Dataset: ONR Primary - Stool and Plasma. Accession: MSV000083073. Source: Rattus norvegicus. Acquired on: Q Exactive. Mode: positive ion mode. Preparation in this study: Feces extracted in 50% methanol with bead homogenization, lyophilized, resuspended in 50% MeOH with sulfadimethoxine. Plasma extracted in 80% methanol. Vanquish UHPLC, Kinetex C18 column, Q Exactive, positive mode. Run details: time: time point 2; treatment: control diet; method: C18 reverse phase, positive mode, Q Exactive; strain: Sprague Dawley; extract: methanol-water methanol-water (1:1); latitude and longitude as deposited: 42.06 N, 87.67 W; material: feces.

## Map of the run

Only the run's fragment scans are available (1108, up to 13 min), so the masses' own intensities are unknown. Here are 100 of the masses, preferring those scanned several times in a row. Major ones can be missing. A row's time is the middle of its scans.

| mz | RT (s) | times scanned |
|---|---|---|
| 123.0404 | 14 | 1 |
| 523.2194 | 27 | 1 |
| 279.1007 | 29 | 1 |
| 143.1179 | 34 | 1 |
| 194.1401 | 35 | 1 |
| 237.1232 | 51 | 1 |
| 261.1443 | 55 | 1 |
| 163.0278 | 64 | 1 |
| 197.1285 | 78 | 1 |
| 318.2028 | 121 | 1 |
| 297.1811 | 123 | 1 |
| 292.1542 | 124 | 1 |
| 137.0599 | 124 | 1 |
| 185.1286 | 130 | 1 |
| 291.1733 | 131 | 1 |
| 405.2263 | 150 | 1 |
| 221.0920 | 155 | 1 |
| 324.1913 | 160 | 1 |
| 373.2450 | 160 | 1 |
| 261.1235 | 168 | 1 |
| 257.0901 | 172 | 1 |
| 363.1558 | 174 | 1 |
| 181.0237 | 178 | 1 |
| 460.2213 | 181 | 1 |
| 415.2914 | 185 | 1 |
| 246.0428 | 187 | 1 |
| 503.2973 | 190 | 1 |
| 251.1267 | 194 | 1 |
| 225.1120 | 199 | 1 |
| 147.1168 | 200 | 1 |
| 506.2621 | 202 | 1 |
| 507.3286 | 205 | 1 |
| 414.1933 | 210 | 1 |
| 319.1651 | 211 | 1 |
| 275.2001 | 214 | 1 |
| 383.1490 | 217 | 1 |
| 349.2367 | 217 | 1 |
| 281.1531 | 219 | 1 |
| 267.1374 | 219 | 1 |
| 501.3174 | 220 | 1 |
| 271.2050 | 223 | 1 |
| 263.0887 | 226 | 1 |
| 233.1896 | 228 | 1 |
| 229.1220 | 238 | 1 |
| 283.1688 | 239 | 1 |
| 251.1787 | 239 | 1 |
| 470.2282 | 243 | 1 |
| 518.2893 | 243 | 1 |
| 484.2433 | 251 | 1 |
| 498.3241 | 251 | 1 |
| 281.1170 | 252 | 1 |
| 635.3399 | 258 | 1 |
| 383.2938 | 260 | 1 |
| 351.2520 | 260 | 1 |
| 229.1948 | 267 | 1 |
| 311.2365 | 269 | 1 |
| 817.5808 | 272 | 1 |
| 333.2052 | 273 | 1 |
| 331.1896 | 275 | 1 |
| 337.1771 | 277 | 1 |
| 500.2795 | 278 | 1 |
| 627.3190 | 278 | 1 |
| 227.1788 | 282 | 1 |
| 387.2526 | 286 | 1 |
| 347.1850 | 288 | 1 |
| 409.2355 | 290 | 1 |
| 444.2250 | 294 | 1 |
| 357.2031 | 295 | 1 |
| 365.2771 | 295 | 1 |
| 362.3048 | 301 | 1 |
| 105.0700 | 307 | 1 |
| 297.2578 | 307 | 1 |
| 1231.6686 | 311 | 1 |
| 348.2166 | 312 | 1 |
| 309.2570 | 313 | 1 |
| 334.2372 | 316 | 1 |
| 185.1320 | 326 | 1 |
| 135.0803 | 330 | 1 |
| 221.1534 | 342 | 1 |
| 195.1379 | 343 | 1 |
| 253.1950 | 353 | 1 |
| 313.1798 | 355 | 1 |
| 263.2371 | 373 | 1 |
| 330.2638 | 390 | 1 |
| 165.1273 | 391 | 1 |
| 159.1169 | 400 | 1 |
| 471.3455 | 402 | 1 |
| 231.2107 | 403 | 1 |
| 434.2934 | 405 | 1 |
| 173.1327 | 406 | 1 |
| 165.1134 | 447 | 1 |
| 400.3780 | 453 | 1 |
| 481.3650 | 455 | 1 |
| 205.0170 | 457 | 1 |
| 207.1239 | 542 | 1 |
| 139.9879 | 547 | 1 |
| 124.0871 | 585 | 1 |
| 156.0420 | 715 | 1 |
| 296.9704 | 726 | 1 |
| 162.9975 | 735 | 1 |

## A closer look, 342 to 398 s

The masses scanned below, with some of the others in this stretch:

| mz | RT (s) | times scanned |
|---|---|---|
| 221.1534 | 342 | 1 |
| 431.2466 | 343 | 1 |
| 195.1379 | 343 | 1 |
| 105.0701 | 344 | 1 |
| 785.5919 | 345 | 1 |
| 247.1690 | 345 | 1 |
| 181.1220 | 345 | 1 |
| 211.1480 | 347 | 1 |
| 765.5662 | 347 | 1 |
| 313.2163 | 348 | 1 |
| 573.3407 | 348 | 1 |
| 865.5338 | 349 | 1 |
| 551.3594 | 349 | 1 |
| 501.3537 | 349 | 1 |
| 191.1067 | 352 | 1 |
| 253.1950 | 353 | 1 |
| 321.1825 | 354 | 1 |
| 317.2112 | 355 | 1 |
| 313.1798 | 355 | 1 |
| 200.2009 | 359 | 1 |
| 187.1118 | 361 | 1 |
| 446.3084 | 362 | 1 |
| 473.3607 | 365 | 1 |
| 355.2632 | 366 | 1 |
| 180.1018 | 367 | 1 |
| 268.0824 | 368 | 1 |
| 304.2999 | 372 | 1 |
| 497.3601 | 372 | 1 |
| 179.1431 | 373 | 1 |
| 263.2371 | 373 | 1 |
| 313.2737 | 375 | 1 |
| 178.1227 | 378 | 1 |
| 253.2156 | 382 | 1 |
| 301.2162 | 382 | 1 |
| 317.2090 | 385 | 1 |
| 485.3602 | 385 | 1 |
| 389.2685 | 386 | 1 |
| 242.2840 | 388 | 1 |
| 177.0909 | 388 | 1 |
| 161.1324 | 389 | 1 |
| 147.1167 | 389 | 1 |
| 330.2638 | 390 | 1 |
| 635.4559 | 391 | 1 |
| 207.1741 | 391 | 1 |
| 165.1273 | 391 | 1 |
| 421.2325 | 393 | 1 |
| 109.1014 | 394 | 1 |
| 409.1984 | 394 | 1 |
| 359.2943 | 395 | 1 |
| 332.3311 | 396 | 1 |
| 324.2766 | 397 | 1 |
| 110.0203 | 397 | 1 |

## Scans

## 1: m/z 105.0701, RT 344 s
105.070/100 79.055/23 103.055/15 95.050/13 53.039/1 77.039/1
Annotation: The ion is C8H9+.

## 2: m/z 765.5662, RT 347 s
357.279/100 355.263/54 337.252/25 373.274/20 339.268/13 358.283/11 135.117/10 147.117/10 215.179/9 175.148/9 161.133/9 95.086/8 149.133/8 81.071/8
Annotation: [M+H]+ of C48H76O7; a weak lead is CC(CCC(=O)OC1CCC2(C)C(C1)CC(O)C1C2CCC2(C)C(C(C)CCC(=O)O)CCC12)C1CCC2C3C(=O)CC4CC(O)CCC4(C)C3CCC12C or something close to it. Likely class: Steroids and steroid derivatives. A better scan would help confirm this.
Peak assignments:
- m/z 373.274 C24H37O3+
- m/z 357.279 C24H37O2+
- m/z 355.263 C24H35O2+
- m/z 339.268 C24H35O+
- m/z 337.252 C24H33O+
- m/z 215.179 C16H23+
- m/z 175.148 C13H19+
- m/z 161.133 C12H17+
- m/z 149.133 C11H17+
- m/z 147.117 C11H15+
- m/z 135.117 C10H15+
- m/z 95.086 C7H11+
- m/z 81.071 C6H9+
Chance of each structure:
- CC(CCC(=O)OC1CCC2(C)C(C1)CC(O)C1C2CCC2(C)C(C(C)CCC(=O)O)CCC12)C1CCC2C3C(=O)CC4CC(O)CCC4(C)C3CCC12C as [M+H]+: 0.22
- CC(CCC(=O)O)C1CCC2C3C(O)CC4CC(OC(=O)CCC(C)C5CCC6C7C(O)CC8CC(O)CCC8(C)C7CC(O)C56C)CCC4(C)C3CCC12C as [M+H-H2O]+: 0.07
- CC(CCC(=O)OC1CCC2(C)C(CCC3C2CC(O)C2(C)C(C(C)CCC(=O)O)CCC32)C1)C1CCC2C3CCC4CC(O)CCC4(C)C3CC(=O)C12C as [M+H]+: 0.04
- not listed: 0.67

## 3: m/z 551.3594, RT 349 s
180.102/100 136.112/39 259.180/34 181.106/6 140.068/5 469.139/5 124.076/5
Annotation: Low-mass fragments fit 136.112 C9H14N+. Tentative formulas, best first: C32H47N4O4+ 0.10.

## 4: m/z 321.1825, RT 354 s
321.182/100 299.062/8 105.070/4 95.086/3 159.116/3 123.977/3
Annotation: Tentative composition C20H26NaO2+.

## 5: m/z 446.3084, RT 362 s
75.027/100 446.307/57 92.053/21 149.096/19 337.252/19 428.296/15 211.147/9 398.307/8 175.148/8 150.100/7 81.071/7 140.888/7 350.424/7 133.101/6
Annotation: Tentative composition C27H44NO2S+.
Peak assignments:
- m/z 446.307 C27H44NO2S+ (precursor)
- m/z 337.252 C24H33O+
- m/z 175.148 C13H19+
- m/z 149.096 C10H13O+
- m/z 133.101 C10H13+
- m/z 92.053 C3H10NS+
- m/z 81.071 C6H9+
- m/z 75.027 C3H7S+
Chance of each structure for C27H45NO3S [M+H-H2O]+:
- CSCCNC(=O)CCC(C)C1CCC2C3C(O)CC4CC(=O)CCC4(C)C3CCC12C (in silico): 0.13
- not listed: 0.87

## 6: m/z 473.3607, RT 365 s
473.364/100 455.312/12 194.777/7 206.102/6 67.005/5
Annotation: The ion is C30H49O4+. A better scan would help confirm this.

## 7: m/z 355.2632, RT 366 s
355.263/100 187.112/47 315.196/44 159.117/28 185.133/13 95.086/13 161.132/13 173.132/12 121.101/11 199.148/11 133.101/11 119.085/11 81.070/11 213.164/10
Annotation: Ion C24H35O2+, likely [M+H-2H2O]+ of C24H38O4; structure open.
Peak assignments:
- m/z 355.263 C24H35O2+ (precursor)
- m/z 213.164 C16H21+
- m/z 199.148 C15H19+
- m/z 187.112 C13H15O+
- m/z 185.133 C14H17+
- m/z 173.132 C13H17+
- m/z 161.132 C12H17+
- m/z 159.117 C12H15+
- m/z 133.101 C10H13+
- m/z 121.101 C9H13+
- m/z 119.085 C9H11+
- m/z 95.086 C7H11+
- m/z 81.070 C6H9+

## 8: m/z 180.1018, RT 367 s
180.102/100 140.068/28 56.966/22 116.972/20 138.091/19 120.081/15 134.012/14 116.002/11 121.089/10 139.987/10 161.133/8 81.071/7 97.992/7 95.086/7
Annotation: Tentative composition C10H14NO2+.

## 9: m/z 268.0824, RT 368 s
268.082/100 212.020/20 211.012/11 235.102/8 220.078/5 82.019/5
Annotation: Neutral losses: CH4S to 220.078, C4H8 to 212.020. Tentative formulas, best first: C13H18NOS2+ 0.24.

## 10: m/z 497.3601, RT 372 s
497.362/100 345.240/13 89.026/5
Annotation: Tentative composition C30H50NaO4+. A better scan would help confirm this.
Peak assignments:
- m/z 497.362 C30H50NaO4+ (precursor)
- m/z 345.240 C20H34NaO3+

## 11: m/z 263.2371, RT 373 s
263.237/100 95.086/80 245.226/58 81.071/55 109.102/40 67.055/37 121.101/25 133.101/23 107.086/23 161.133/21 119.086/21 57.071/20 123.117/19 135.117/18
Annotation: The ion is C18H31O+. Likely class: Fatty Acyls.
Peak assignments:
- m/z 263.237 C18H31O+ (precursor)
- m/z 245.226 C18H29+ (loss of H2O)
- m/z 161.133 C12H17+
- m/z 135.117 C10H15+
- m/z 133.101 C10H13+
- m/z 123.117 C9H15+
- m/z 121.101 C9H13+
- m/z 119.086 C9H11+
- m/z 109.102 C8H13+
- m/z 107.086 C8H11+
- m/z 95.086 C7H11+
- m/z 81.071 C6H9+
- m/z 67.055 C5H7+
- m/z 57.071 C4H9+

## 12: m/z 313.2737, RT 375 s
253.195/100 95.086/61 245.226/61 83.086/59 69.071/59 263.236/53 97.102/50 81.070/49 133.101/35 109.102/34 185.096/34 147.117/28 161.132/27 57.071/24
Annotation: The ion is C19H37O3+.
Peak assignments:
- m/z 263.236 C18H31O+
- m/z 245.226 C18H29+
- m/z 161.132 C12H17+
- m/z 147.117 C11H15+
- m/z 133.101 C10H13+
- m/z 109.102 C8H13+
- m/z 97.102 C7H13+
- m/z 95.086 C7H11+
- m/z 83.086 C6H11+
- m/z 81.070 C6H9+
- m/z 69.071 C5H9+
- m/z 57.071 C4H9+

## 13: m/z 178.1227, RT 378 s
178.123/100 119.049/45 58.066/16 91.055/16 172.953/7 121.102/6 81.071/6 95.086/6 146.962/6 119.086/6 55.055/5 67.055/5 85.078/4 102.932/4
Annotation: Ion C11H16NO+, likely [M]+ of C11H16NO; structure open.
Peak assignments:
- m/z 178.123 C11H16NO+ (precursor)
- m/z 121.102 C9H13+ (loss of C2H3NO)
- m/z 119.086 C9H11+ (loss of C2H5NO)
- m/z 119.049 C8H7O+ (loss of C3H9N)
- m/z 95.086 C7H11+ (loss of C4H5NO)
- m/z 91.055 C7H7+ (loss of C4H9NO)
- m/z 81.071 C6H9+ (loss of C5H7NO)
- m/z 67.055 C5H7+
- m/z 58.066 C3H8N+
- m/z 55.055 C4H7+
Chance of each structure for C11H16NO [M]+:
- (2-formylphenyl)methyl-trimethylazanium, C[N+](C)(C)Cc1ccccc1C=O: 0.35
- trimethyl(phenacyl)azanium, C[N+](C)(C)CC(=O)c1ccccc1: 0.14
- (3-formylphenyl)methyl-trimethylazanium, C[N+](C)(C)Cc1cccc(C=O)c1: 0.12
- (4-formylphenyl)methyl-trimethylazanium, C[N+](C)(C)Cc1ccc(C=O)cc1: 0.10
- not listed: 0.29

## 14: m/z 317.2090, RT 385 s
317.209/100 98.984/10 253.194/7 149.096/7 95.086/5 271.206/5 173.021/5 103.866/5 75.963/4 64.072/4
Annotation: Tentative composition C18H30NaO3+.
Peak assignments:
- m/z 317.209 C18H30NaO3+ (precursor)
- m/z 149.096 C10H13O+
- m/z 95.086 C7H11+

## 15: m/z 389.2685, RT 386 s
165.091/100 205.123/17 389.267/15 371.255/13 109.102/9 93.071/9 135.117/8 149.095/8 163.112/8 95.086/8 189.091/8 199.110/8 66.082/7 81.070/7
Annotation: Ion C24H37O4+, likely [M+H]+ of C24H36O4; structure open.
Peak assignments:
- m/z 389.267 C24H37O4+ (precursor)
- m/z 205.123 C13H17O2+
- m/z 189.091 C12H13O2+
- m/z 165.091 C10H13O2+
- m/z 163.112 C11H15O+
- m/z 135.117 C10H15+
- m/z 109.102 C8H13+
- m/z 95.086 C7H11+
- m/z 93.071 C7H9+
- m/z 81.070 C6H9+
Chance of each structure for C24H36O4 [M+H]+:
- CC(=CCCC(C)CCCC1(C)CCc2c(C)c(O)c(C)c(C)c2O1)C(=O)O (in silico): 0.12
- not listed: 0.88

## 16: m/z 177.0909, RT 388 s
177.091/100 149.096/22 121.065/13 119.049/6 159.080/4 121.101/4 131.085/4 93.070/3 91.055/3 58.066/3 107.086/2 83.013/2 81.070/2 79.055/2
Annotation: Ion C11H13O2+, likely [M+H]+ of C11H12O2; structure open.
Peak assignments:
- m/z 177.091 C11H13O2+ (precursor)
- m/z 159.080 C11H11O+ (loss of H2O)
- m/z 149.096 C10H13O+ (loss of CO)
- m/z 131.085 C10H11+ (loss of CH2O2)
- m/z 121.101 C9H13+ (loss of C2O2)
- m/z 121.065 C8H9O+ (loss of C3H4O)
- m/z 119.049 C8H7O+ (loss of C3H6O)
- m/z 107.086 C8H11+ (loss of C3H2O2)
- m/z 93.070 C7H9+ (loss of C4H4O2)
- m/z 91.055 C7H7+ (loss of C4H6O2)
- m/z 83.013 C4H3O2+ (loss of C7H10)
- m/z 81.070 C6H9+ (loss of C5H4O2)
- m/z 79.055 C6H7+ (loss of C5H6O2)

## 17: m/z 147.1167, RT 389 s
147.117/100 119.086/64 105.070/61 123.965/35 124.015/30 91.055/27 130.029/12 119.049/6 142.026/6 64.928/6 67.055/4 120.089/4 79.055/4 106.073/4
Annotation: Tentative composition C11H15+. A better scan would help confirm this.
Peak assignments:
- m/z 147.117 C11H15+ (precursor)
- m/z 119.086 C9H11+ (loss of C2H4)
- m/z 105.070 C8H9+ (loss of C3H6)
- m/z 91.055 C7H7+ (loss of C4H8)
- m/z 79.055 C6H7+ (loss of C5H8)
- m/z 67.055 C5H7+ (loss of C6H8)

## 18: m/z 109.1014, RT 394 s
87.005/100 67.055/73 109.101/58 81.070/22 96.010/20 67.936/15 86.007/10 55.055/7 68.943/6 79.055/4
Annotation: The ion is C8H13+.

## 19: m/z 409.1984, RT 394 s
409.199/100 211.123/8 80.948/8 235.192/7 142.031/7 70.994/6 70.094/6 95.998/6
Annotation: Tentative composition C23H30NaO5+. A better scan would help confirm this.

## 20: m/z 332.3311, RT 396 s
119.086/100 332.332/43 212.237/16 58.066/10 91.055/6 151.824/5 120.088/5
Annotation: [M]+ of C23H42N; probably dodecyl-[(4-ethylphenyl)methyl]-dimethylazanium, CCCCCCCCCCCC[N+](C)(C)Cc1ccc(CC)cc1 or a near isomer. Likely class: Benzene and substituted derivatives.
Peak assignments:
- m/z 332.332 C23H42N+ (precursor)
- m/z 212.237 C14H30N+
- m/z 119.086 C9H11+
- m/z 91.055 C7H7+
- m/z 58.066 C3H8N+

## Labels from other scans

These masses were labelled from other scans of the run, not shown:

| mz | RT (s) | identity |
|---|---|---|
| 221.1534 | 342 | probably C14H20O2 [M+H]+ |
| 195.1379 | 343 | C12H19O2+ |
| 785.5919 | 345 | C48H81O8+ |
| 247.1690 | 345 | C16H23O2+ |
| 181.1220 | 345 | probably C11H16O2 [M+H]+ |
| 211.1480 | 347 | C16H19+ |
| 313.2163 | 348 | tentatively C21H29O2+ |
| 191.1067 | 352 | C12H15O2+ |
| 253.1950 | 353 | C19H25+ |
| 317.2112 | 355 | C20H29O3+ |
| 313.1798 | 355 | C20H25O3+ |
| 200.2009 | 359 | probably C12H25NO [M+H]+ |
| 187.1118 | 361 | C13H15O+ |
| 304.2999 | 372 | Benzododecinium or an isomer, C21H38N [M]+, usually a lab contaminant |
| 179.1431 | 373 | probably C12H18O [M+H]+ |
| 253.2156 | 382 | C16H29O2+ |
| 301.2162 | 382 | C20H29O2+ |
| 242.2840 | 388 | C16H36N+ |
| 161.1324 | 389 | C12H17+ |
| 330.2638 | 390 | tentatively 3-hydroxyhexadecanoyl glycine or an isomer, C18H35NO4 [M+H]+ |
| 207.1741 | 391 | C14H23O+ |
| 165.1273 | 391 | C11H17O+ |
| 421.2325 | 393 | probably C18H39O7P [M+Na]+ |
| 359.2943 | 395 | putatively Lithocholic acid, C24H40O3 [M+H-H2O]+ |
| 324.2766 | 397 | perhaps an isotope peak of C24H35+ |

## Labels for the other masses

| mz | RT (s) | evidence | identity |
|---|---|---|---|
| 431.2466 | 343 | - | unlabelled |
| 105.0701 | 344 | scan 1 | probably C8H9+ |
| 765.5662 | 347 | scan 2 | tentatively CC(CCC(=O)OC1CCC2(C)C(C1)CC(O)C1C2CCC2(C)C(C(C)CCC(=O)O)CCC12)C1CCC2C3C(=O)CC4CC(O)CCC4(C)C3CCC12C or an isomer, C48H76O7 [M+H]+ |
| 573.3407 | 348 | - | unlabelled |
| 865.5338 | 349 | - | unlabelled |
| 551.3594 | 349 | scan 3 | unlabelled |
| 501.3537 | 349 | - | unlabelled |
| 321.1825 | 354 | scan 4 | tentatively C20H26NaO2+ |
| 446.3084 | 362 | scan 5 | tentatively C27H44NO2S+ |
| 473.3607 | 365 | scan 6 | probably C30H49O4+ |
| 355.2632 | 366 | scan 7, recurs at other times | probably C24H38O4 [M+H-2H2O]+ (perhaps background, or a peak's tail) |
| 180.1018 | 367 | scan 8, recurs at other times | tentatively C10H14NO2+ (perhaps background, or a peak's tail) |
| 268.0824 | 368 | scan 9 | unlabelled |
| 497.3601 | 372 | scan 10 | tentatively C30H50NaO4+ |
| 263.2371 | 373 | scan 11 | C18H31O+ |
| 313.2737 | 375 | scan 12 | C19H37O3+ |
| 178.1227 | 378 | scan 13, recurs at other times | probably C11H16NO [M]+ (perhaps background, or a peak's tail) |
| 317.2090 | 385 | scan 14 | tentatively C18H30NaO3+ |
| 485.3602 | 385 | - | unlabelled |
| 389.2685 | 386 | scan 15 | probably C24H36O4 [M+H]+ |
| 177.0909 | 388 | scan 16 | probably C11H12O2 [M+H]+ |
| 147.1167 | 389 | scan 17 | tentatively C11H15+ |
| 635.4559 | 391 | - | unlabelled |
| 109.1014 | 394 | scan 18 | probably C8H13+ |
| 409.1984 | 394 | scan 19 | tentatively C23H30NaO5+ |
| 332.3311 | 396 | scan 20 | likely dodecyl-[(4-ethylphenyl)methyl]-dimethylazanium or an isomer, C23H42N [M]+, usually a lab contaminant |
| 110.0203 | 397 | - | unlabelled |